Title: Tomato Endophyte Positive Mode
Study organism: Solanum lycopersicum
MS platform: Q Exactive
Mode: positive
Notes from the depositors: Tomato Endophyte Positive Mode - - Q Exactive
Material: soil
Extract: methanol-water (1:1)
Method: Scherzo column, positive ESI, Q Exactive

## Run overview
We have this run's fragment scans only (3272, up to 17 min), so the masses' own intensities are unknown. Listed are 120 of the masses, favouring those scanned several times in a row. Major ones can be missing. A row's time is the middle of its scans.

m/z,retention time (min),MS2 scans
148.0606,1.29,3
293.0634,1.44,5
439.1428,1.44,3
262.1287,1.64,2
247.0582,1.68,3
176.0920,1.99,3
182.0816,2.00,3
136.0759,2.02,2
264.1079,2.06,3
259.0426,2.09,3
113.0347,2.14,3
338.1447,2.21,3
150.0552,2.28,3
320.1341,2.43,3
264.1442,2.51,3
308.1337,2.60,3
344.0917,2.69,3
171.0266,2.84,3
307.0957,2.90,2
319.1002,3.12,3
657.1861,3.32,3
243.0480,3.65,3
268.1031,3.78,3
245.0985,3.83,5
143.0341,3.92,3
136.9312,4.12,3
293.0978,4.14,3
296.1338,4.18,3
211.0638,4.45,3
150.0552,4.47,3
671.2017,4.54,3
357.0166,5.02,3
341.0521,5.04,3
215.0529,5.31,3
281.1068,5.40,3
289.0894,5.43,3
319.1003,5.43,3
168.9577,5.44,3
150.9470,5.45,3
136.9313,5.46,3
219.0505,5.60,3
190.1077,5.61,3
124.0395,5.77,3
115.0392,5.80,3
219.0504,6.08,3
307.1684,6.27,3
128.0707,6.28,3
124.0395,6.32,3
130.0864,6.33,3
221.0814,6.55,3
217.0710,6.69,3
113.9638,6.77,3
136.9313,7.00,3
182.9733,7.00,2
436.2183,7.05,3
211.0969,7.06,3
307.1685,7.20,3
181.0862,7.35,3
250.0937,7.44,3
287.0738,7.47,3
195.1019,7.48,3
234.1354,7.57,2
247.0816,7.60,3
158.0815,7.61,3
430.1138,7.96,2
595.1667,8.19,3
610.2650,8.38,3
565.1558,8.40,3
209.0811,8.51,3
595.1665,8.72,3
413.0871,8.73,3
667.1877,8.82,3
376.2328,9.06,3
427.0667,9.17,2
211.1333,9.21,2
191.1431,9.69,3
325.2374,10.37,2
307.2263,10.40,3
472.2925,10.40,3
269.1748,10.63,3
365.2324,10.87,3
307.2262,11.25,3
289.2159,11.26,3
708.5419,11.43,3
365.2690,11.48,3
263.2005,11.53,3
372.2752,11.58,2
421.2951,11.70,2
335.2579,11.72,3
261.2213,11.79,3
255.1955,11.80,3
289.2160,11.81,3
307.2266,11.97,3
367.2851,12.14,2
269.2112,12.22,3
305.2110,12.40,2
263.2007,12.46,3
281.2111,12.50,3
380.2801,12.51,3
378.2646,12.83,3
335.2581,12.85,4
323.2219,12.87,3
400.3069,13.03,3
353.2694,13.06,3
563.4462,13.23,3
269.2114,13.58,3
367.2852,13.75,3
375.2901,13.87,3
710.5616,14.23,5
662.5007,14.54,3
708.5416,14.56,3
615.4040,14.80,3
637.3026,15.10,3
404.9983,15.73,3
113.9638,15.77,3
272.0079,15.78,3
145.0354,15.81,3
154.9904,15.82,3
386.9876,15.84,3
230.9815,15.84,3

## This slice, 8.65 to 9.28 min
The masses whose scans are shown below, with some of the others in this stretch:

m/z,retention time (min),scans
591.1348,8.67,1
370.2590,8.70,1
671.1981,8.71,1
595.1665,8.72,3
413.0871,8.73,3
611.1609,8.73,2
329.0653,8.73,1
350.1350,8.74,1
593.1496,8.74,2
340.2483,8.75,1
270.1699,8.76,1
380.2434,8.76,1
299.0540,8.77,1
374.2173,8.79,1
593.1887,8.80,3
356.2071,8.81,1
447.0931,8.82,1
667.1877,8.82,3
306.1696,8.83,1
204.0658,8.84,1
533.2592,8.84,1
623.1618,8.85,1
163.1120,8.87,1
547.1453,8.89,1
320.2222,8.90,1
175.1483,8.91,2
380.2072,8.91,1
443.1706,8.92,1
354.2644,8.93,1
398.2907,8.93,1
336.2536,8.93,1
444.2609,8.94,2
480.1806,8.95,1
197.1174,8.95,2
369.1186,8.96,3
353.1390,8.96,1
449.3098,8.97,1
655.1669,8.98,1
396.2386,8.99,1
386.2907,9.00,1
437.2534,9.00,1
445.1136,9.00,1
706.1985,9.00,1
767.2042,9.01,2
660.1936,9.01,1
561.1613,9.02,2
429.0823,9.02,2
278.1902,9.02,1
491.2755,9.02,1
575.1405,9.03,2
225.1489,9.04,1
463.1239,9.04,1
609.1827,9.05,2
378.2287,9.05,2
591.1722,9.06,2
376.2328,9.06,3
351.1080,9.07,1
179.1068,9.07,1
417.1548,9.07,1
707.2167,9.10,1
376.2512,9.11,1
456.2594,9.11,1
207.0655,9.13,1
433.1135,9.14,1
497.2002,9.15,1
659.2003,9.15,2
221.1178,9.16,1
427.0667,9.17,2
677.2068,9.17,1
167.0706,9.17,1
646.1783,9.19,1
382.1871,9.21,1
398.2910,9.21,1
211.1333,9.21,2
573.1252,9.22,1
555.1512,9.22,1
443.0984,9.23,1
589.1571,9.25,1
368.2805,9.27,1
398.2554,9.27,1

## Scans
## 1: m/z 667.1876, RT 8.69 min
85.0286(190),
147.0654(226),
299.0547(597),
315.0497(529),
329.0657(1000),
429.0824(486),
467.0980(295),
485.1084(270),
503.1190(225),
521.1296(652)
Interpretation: Ion C30H35O17+, likely [M+H]+ of C30H34O17; structure open.
Fragment ions:
85.0286: C4H5O2+
147.0654: C6H11O4+
299.0547: C16H11O6+
315.0497: C16H11O7+
329.0657: C17H13O7+
429.0824: C21H17O10+
485.1084: C24H21O11+
503.1190: C24H23O12+
521.1296: C24H25O13+

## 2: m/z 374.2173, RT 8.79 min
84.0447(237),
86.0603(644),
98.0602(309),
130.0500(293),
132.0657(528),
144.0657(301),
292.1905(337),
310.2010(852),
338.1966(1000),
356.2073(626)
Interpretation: The ion is C18H32NO7+.
Fragment ions:
84.0447: C4H6NO+
86.0603: C4H8NO+
98.0602: C5H8NO+
130.0500: C5H8NO3+
132.0657: C5H10NO3+
144.0657: C6H10NO3+
292.1905: C17H26NO3+
310.2010: C17H28NO4+ loss of CH2O2 + H2O
338.1966: C18H28NO5+ loss of 2 H2O
356.2073: C18H30NO6+ loss of H2O

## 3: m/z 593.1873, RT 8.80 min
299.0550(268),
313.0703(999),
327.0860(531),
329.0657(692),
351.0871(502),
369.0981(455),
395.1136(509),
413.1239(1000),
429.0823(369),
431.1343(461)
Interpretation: The ion is C28H33O14+.
Fragment ions:
299.0550: C16H11O6+
313.0703: C17H13O6+
327.0860: C18H15O6+
329.0657: C17H13O7+
351.0871: C20H15O6+
369.0981: C20H17O7+
395.1136: C22H19O7+
413.1239: C22H21O8+
429.0823: C21H17O10+
431.1343: C22H23O9+

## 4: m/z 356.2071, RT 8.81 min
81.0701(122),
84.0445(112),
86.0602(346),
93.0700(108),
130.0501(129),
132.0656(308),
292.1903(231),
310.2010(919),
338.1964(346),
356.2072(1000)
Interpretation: The ion is C18H30NO6+.
Fragment ions:
81.0701: C6H9+
84.0445: C4H6NO+
86.0602: C4H8NO+
93.0700: C7H9+
130.0501: C5H8NO3+
132.0656: C5H10NO3+
292.1903: C17H26NO3+ loss of CH2O2 + H2O
310.2010: C17H28NO4+ loss of CH2O2
338.1964: C18H28NO5+ loss of H2O
356.2072: C18H30NO6+ (precursor)

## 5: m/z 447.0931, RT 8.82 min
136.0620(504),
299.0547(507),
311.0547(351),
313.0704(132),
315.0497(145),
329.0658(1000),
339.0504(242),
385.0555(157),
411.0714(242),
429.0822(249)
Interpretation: The ion is C21H19O11+.
Fragment ions:
299.0547: C16H11O6+
311.0547: C17H11O6+
313.0704: C17H13O6+
315.0497: C16H11O7+
329.0658: C17H13O7+
339.0504: C18H11O7+
385.0555: C19H13O9+ loss of C2H6O2
411.0714: C21H15O9+ loss of 2 H2O
429.0822: C21H17O10+ loss of H2O

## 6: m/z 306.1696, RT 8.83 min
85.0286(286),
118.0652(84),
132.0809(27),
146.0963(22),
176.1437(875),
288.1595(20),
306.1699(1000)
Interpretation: The ion is C17H24NO4+.
Fragment ions:
85.0286: C4H5O2+
118.0652: C8H8N+
176.1437: C12H18N+
306.1699: C17H24NO4+ (precursor)

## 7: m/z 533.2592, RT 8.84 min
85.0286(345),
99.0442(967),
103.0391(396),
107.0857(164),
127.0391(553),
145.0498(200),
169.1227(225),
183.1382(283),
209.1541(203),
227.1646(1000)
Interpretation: The ion is C25H41O12+.
Fragment ions:
85.0286: C4H5O2+
99.0442: C5H7O2+
103.0391: C4H7O3+
107.0857: C8H11+
127.0391: C6H7O3+
145.0498: C6H9O4+
169.1227: C10H17O2+
183.1382: C11H19O2+
209.1541: C13H21O2+
227.1646: C13H23O3+

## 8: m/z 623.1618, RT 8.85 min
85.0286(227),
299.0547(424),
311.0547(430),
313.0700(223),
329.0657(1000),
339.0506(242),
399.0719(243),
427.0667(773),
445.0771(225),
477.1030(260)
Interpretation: Ion C28H31O16+, likely [M+H]+ of C28H30O16; structure open.
Fragment ions:
85.0286: C4H5O2+
299.0547: C16H11O6+
311.0547: C17H11O6+
313.0700: C17H13O6+
329.0657: C17H13O7+
339.0506: C18H11O7+
399.0719: C20H15O9+
427.0667: C21H15O10+
445.0771: C21H17O11+
477.1030: C22H21O12+

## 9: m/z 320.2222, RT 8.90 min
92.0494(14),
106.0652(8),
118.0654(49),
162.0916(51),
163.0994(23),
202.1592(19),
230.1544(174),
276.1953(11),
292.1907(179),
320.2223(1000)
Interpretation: The ion is C19H30NO3+.
Fragment ions:
92.0494: C6H6N+
106.0652: C7H8N+
118.0654: C8H8N+
162.0916: C10H12NO+
163.0994: C10H13NO+•
202.1592: C14H20N+
230.1544: C15H20NO+ loss of C4H10O2
276.1953: C17H26NO2+ loss of C2H4O
292.1907: C17H26NO3+ loss of C2H4
320.2223: C19H30NO3+ (precursor)

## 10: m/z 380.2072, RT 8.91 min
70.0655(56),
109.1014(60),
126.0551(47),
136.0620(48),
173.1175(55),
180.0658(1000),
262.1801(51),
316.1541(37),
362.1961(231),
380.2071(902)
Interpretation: Ion C20H30NO6+, likely [M+H]+ of C20H29NO6; structure open.
Fragment ions:
70.0655: C4H8N+
109.1014: C8H13+
126.0551: C6H8NO2+
173.1175: C9H17O3+
180.0658: C9H10NO3+
262.1801: C16H24NO2+
362.1961: C20H28NO5+ loss of H2O
380.2071: C20H30NO6+ (precursor)
Structure candidates for C20H29NO6 [M+H]+, most likely first:
Homoharzianic acid, CCCC=CC=CC(O)=C1C(=O)C(CC(O)(C(=O)O)C(C)CC)N(C)C1=O: 12%
O=C(O)CCCCCCCCCCCC(=O)Nc1ccc(O)c(C(=O)O)c1 (in silico): 9%
other: 79%

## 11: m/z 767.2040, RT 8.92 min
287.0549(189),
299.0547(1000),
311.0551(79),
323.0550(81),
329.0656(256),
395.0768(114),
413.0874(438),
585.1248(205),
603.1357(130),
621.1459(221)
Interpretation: Ion C34H39O20+, likely [M+H]+ of C34H38O20; structure open. Likely class: Flavonoids.
Fragment ions:
287.0549: C15H11O6+
299.0547: C16H11O6+
311.0551: C17H11O6+
323.0550: C18H11O6+
329.0656: C17H13O7+
395.0768: C21H15O8+
413.0874: C21H17O9+
585.1248: C28H25O14+
603.1357: C28H27O15+
621.1459: C28H29O16+

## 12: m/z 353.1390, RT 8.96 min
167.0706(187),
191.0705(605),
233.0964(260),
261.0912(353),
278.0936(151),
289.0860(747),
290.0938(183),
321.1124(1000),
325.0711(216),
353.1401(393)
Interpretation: The ion is C21H21O5+.
Fragment ions:
167.0706: C9H11O3+
191.0705: C11H11O3+
233.0964: C17H13O+
261.0912: C18H13O2+ loss of C3H8O3
278.0936: C18H14O3+•
289.0860: C19H13O3+
290.0938: C19H14O3+•
321.1124: C20H17O4+ loss of CH4O
353.1401: C21H21O5+ (precursor)

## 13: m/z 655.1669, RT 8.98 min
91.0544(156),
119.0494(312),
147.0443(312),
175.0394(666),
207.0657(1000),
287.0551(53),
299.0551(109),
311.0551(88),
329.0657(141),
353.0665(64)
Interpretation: Ion C32H31O15+, likely [M+H]+ of C32H30O15; structure open.
Fragment ions:
91.0544: C7H7+
119.0494: C8H7O+
147.0443: C9H7O2+
175.0394: C10H7O3+
207.0657: C11H11O4+
287.0551: C15H11O6+
299.0551: C16H11O6+
311.0551: C17H11O6+
329.0657: C17H13O7+
353.0665: C19H13O7+
Structure candidates for C32H30O15 [M+H]+, most likely first:
COc1cc(C=CC(=O)OC2C(c3c(O)cc4oc(-c5ccc(O)c(O)c5)cc(=O)c4c3O)OC(CO)C(O)C2O)cc(OC)c1O (in silico): 16%
COc1cc(C=CC(=O)Oc2cc3oc(-c4ccc(O)c(O)c4)cc(=O)c3c(O)c2C2OC(CO)C(O)C(O)C2O)cc(OC)c1O (in silico): 5%
other: 79%

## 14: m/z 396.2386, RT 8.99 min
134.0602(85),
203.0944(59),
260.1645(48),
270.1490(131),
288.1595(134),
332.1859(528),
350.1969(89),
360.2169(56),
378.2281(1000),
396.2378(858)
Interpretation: The ion is C21H34NO6+.
Fragment ions:
134.0602: C8H8NO+
260.1645: C16H22NO2+
332.1859: C19H26NO4+
350.1969: C19H28NO5+ loss of C2H6O
360.2169: C21H30NO4+ loss of 2 H2O
378.2281: C21H32NO5+ loss of H2O
396.2378: C21H34NO6+ (precursor)

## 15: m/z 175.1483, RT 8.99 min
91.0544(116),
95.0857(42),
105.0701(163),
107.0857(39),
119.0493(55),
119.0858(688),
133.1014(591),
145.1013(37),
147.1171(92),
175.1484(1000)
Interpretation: The ion is C13H19+.
Fragment ions:
91.0544: C7H7+ loss of C6H12
95.0857: C7H11+ loss of C6H8
105.0701: C8H9+ loss of C5H10
107.0857: C8H11+ loss of C5H8
119.0858: C9H11+ loss of C4H8
145.1013: C11H13+ loss of C2H6
147.1171: C11H15+ loss of C2H4
175.1484: C13H19+ (precursor)
Structure candidates for C13H20O [M+H-H2O]+, most likely first:
2,5,5-trimethyl-1,3,6,7-tetrahydronaphthalen-2-ol, CC1(O)CC=C2C(=CCCC2(C)C)C1: 12%
CC1=CC2=CC(O)CC(C)(C)C2CC1 (in silico): 3%
other: 85%

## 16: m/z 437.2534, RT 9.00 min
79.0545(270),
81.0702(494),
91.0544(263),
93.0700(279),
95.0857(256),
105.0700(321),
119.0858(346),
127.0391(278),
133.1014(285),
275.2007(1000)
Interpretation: The ion is C24H37O7+.
Fragment ions:
79.0545: C6H7+
81.0702: C6H9+
91.0544: C7H7+
93.0700: C7H9+
95.0857: C7H11+
105.0700: C8H9+
119.0858: C9H11+
127.0391: C6H7O3+
275.2007: C18H27O2+

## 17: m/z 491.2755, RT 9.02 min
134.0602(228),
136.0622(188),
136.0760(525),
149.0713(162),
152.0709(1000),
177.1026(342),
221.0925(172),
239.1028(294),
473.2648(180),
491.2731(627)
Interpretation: The ion is C26H39N2O7+.
Fragment ions:
134.0602: C8H8NO+
136.0760: C8H10NO+
149.0713: C8H9N2O+
152.0709: C8H10NO2+
177.1026: C10H13N2O+
221.0925: C11H13N2O3+
239.1028: C11H15N2O4+
473.2648: C26H37N2O6+ loss of H2O
491.2731: C26H39N2O7+ (precursor)

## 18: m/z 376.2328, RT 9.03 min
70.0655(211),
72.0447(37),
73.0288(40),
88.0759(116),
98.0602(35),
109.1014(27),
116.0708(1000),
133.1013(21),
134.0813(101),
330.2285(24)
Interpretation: C18H34NO7+ fits the precursor's mass; [M+H]+ of C18H33NO7. Structure not assigned.
Fragment ions:
70.0655: C4H8N+
73.0288: C3H5O2+
88.0759: C4H10NO+
116.0708: C5H10NO2+
134.0813: C5H12NO3+

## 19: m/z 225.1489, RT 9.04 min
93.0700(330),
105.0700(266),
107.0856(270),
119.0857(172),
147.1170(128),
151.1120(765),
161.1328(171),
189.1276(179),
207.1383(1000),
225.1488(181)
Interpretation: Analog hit: FA 18:2;O3 | [M+H-2H2O]+ | delta -68.0626 | -C5H8. That gives C13H21O3+. The scaffold is a hypothesis.
Fragment ions:
93.0700: C7H9+
105.0700: C8H9+
107.0856: C8H11+
119.0857: C9H11+
147.1170: C11H15+ loss of C2H6O3
151.1120: C10H15O+ loss of C3H6O2
161.1328: C12H17+ loss of CH2O2 + H2O
189.1276: C13H17O+ loss of 2 H2O
207.1383: C13H19O2+ loss of H2O
225.1488: C13H21O3+ (precursor)

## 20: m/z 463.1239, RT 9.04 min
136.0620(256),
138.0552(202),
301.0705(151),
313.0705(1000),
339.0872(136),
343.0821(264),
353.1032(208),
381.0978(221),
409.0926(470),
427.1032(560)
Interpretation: The ion is C22H23O11+. Likely class: Flavonoids.
Fragment ions:
301.0705: C16H13O6+
313.0705: C17H13O6+
339.0872: C19H15O6+
343.0821: C18H15O7+
353.1032: C20H17O6+
381.0978: C21H17O7+
409.0926: C22H17O8+ loss of 3 H2O
427.1032: C22H19O9+ loss of 2 H2O

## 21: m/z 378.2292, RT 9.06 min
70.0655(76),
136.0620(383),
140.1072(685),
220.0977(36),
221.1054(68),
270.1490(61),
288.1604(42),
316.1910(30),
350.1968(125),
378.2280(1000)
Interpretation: Tentative composition C21H32NO5+. This ion alone may not settle the call.
Fragment ions:
70.0655: C4H8N+
140.1072: C8H14NO+
220.0977: C12H14NO3+
288.1604: C17H22NO3+ loss of C4H10O2
316.1910: C19H26NO3+ loss of C2H6O2
350.1968: C19H28NO5+ loss of C2H4
378.2280: C21H32NO5+ (precursor)

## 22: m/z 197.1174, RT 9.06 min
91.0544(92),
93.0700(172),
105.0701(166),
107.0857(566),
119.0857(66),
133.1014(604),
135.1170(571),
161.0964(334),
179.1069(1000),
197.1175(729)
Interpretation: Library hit: Loliolide; C11H16O3; [M+H]+; CC1(C)CC(O)CC2(C)OC(=O)C=C12.
Fragment ions:
91.0544: C7H7+
93.0700: C7H9+
105.0701: C8H9+ loss of C3H8O3
107.0857: C8H11+ loss of C3H6O3
119.0857: C9H11+ loss of C2H6O3
135.1170: C10H15+ loss of CH2O3
161.0964: C11H13O+ loss of 2 H2O
179.1069: C11H15O2+ loss of H2O
197.1175: C11H17O3+ (precursor)

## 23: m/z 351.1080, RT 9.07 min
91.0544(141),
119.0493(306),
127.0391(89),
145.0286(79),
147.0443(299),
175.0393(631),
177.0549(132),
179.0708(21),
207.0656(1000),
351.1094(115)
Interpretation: The ion is C17H19O8+.
Fragment ions:
91.0544: C7H7+
119.0493: C8H7O+
127.0391: C6H7O3+
145.0286: C9H5O2+
147.0443: C9H7O2+
175.0393: C10H7O3+
177.0549: C10H9O3+
207.0656: C11H11O4+
351.1094: C17H19O8+ (precursor)

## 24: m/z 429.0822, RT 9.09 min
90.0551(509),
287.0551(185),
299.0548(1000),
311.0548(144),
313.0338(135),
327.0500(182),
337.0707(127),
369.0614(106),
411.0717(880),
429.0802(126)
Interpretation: Ion C21H17O10+, likely [M+H]+ of C21H16O10; structure open.
Fragment ions:
287.0551: C15H11O6+
299.0548: C16H11O6+
311.0548: C17H11O6+
313.0338: C16H9O7+
327.0500: C17H11O7+
337.0707: C19H13O6+ loss of C2H4O4
369.0614: C19H13O8+ loss of C2H4O2
411.0717: C21H15O9+ loss of H2O
429.0802: C21H17O10+ (precursor)

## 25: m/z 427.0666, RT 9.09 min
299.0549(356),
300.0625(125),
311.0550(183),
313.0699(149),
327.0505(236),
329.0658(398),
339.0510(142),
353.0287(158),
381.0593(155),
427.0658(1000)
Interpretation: The ion is C21H15O10+.
Fragment ions:
299.0549: C16H11O6+
300.0625: C16H12O6+•
311.0550: C17H11O6+
313.0699: C17H13O6+
327.0505: C17H11O7+
329.0658: C17H13O7+ loss of C4H2O3
339.0510: C18H11O7+ loss of C3H4O3
427.0658: C21H15O10+ (precursor)

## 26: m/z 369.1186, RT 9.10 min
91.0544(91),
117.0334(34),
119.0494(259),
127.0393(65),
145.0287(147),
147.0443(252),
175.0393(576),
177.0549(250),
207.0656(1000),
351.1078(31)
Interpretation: The ion is C17H21O9+.
Fragment ions:
91.0544: C7H7+
119.0494: C8H7O+
127.0393: C6H7O3+
145.0287: C9H5O2+
147.0443: C9H7O2+
175.0393: C10H7O3+
177.0549: C10H9O3+
207.0656: C11H11O4+

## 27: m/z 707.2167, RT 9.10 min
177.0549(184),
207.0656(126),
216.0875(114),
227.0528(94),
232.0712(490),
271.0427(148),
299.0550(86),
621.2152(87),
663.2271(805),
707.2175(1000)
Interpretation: Ion C31H40NaO17+, likely [M+Na]+ of C31H40O17; structure open.
Fragment ions:
177.0549: C10H9O3+
207.0656: C11H11O4+
227.0528: C8H12NaO6+
232.0712: C11H13NaO4+•
271.0427: C9H12NaO8+
299.0550: C16H11O6+
621.2152: C28H38NaO14+ loss of C3H2O3
663.2271: C30H40NaO15+ loss of CO2
707.2175: C31H40NaO17+ (precursor)

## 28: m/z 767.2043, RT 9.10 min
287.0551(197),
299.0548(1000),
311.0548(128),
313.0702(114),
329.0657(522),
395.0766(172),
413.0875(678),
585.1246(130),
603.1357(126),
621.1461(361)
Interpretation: Ion C34H39O20+, likely [M+H]+ of C34H38O20; structure open.
Fragment ions:
287.0551: C15H11O6+
299.0548: C16H11O6+
311.0548: C17H11O6+
313.0702: C17H13O6+
329.0657: C17H13O7+
395.0766: C21H15O8+
413.0875: C21H17O9+
585.1246: C28H25O14+
603.1357: C28H27O15+
621.1461: C28H29O16+

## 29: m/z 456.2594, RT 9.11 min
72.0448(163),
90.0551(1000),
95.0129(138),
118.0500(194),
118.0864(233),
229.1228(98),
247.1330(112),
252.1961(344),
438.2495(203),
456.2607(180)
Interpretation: Tentative composition C23H38NO8+.
Fragment ions:
72.0448: C3H6NO+
90.0551: C3H8NO2+
95.0129: C5H3O2+
118.0500: C4H8NO3+
118.0864: C5H12NO2+
229.1228: C15H17O2+
247.1330: C15H19O3+
252.1961: C15H26NO2+
438.2495: C23H36NO7+ loss of H2O
456.2607: C23H38NO8+ (precursor)

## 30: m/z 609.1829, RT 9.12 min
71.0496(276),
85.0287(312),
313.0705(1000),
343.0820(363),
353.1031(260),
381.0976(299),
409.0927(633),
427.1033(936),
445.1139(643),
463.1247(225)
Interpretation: Tentatively COc1cc2oc(-c3ccc(O)c(O)c3)cc(=O)c2c(O)c1C1OC(CO)C(O)C(O)C1OC1OC(C)C(O)C(O)C1O or a related isomer (C28H32O15, [M+H]+). Likely class: Flavonoids.
Fragment ions:
71.0496: C4H7O+
85.0287: C4H5O2+
313.0705: C17H13O6+
343.0820: C18H15O7+
353.1031: C20H17O6+
381.0976: C21H17O7+
427.1033: C22H19O9+
445.1139: C22H21O10+
463.1247: C22H23O11+

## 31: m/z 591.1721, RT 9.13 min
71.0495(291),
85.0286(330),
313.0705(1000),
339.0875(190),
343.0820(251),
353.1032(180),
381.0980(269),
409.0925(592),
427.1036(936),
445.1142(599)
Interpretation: Comes out with scan 30, and the two masses fit one molecule, C28H32O15, as [M+H]+ there and [M+H-H2O]+ here. So this ion is probably C28H31O14+.
Fragment ions:
71.0495: C4H7O+
85.0286: C4H5O2+
313.0705: C17H13O6+
339.0875: C19H15O6+
343.0820: C18H15O7+
353.1032: C20H17O6+
381.0980: C21H17O7+
409.0925: C22H17O8+
427.1036: C22H19O9+
445.1142: C22H21O10+

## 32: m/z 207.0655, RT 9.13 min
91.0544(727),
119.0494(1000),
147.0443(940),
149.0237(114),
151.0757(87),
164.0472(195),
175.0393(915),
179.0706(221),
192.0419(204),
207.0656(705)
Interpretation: The ion is C11H11O4+.
Fragment ions:
91.0544: C7H7+
119.0494: C8H7O+ loss of C3H4O3
147.0443: C9H7O2+ loss of C2H4O2
149.0237: C8H5O3+ loss of C3H6O
151.0757: C9H11O2+ loss of C2O2
164.0472: C9H8O3+•
175.0393: C10H7O3+ loss of CH4O
179.0706: C10H11O3+ loss of CO
192.0419: C10H8O4+•
207.0656: C11H11O4+ (precursor)

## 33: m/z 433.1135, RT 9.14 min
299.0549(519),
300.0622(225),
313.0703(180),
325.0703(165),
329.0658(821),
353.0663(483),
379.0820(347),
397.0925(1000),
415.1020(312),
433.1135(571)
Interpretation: The ion is C21H21O10+. Likely class: Flavonoids.
Fragment ions:
299.0549: C16H11O6+
300.0622: C16H12O6+•
313.0703: C17H13O6+
325.0703: C18H13O6+
329.0658: C17H13O7+
353.0663: C19H13O7+
379.0820: C21H15O7+ loss of 3 H2O
397.0925: C21H17O8+ loss of 2 H2O
415.1020: C21H19O9+ loss of H2O
433.1135: C21H21O10+ (precursor)

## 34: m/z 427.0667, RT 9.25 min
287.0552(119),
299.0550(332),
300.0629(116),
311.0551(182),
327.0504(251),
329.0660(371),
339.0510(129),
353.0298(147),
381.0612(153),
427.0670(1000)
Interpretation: The ion is C21H15O10+.
Fragment ions:
287.0552: C15H11O6+
299.0550: C16H11O6+
300.0629: C16H12O6+•
311.0551: C17H11O6+
327.0504: C17H11O7+
329.0660: C17H13O7+ loss of C4H2O3
339.0510: C18H11O7+ loss of C3H4O3
381.0612: C20H13O8+ loss of CH2O2
427.0670: C21H15O10+ (precursor)

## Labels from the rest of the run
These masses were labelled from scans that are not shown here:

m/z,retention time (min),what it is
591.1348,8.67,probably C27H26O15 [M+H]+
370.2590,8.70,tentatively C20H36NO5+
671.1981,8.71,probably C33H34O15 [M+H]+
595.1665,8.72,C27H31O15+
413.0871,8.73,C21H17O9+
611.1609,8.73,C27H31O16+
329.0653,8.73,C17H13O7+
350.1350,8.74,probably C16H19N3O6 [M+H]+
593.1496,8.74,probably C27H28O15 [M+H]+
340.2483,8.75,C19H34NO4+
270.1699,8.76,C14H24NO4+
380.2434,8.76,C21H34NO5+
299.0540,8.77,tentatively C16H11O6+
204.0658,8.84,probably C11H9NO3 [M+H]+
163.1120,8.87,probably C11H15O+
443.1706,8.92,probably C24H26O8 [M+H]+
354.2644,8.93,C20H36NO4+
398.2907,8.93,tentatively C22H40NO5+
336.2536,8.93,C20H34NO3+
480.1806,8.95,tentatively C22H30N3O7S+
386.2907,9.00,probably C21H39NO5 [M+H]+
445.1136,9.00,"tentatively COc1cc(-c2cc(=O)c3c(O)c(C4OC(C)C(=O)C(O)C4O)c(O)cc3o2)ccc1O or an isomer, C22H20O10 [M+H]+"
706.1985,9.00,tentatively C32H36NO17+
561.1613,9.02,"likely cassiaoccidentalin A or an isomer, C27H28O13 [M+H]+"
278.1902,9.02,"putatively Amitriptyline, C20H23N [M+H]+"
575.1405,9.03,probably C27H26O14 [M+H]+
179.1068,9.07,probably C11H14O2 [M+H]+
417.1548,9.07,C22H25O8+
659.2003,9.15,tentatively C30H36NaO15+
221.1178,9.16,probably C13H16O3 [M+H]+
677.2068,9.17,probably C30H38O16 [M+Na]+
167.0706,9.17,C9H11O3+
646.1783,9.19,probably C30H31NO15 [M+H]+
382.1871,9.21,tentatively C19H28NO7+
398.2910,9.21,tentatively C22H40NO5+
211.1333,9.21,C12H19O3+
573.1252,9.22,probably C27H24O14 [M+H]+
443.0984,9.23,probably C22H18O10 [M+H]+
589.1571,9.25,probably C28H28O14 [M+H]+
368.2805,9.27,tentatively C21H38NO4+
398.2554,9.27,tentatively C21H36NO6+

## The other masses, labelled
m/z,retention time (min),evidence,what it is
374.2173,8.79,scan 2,C18H32NO7+
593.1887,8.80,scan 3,C28H33O14+
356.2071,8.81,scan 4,C18H30NO6+
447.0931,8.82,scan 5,C21H19O11+
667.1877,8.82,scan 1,probably C30H34O17 [M+H]+
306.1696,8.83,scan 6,C17H24NO4+
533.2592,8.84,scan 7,C25H41O12+
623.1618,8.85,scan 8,probably C28H30O16 [M+H]+
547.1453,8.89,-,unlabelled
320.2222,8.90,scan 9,C19H30NO3+
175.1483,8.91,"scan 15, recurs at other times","C13H19+ (perhaps background, or a peak's tail)"
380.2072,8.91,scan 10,probably C20H29NO6 [M+H]+
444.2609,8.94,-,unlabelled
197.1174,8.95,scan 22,"putatively Loliolide, C11H16O3 [M+H]+"
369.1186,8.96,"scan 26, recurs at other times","C17H21O9+ (perhaps background, or a peak's tail)"
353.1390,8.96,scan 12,C21H21O5+
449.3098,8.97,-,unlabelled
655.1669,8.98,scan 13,probably C32H30O15 [M+H]+
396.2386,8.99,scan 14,C21H34NO6+
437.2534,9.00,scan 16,C24H37O7+
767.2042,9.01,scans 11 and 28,probably C34H38O20 [M+H]+
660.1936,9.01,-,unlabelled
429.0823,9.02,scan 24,probably C21H16O10 [M+H]+
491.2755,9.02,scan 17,C26H39N2O7+
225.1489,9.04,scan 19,C13H21O3+
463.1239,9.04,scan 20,C22H23O11+
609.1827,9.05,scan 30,"tentatively COc1cc2oc(-c3ccc(O)c(O)c3)cc(=O)c2c(O)c1C1OC(CO)C(O)C(O)C1OC1OC(C)C(O)C(O)C1O or an isomer, C28H32O15 [M+H]+"
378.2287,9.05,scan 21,tentatively C21H32NO5+
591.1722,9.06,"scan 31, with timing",probably [M+H-H2O]+ of the molecule that gives 609.1827 (C28H32O15)
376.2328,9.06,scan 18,probably C18H33NO7 [M+H]+
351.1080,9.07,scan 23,C17H19O8+
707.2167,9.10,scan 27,probably C31H40O17 [M+Na]+
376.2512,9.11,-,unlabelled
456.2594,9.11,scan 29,tentatively C23H38NO8+
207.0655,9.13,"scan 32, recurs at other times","C11H11O4+ (perhaps background, or a peak's tail)"
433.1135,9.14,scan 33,C21H21O10+
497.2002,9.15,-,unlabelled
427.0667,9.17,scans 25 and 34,C21H15O10+
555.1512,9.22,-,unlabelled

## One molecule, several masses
- At 9.05 min, 2 masses probably come from one molecule, tentatively COc1cc2oc(-c3ccc(O)c(O)c3)cc(=O)c2c(O)c1C1OC(CO)C(O)C(O)C1OC1OC(C)C(O)C(O)C1O or an isomer (C28H32O15): 609.1827 [M+H]+ and 591.1722 [M+H-H2O]+.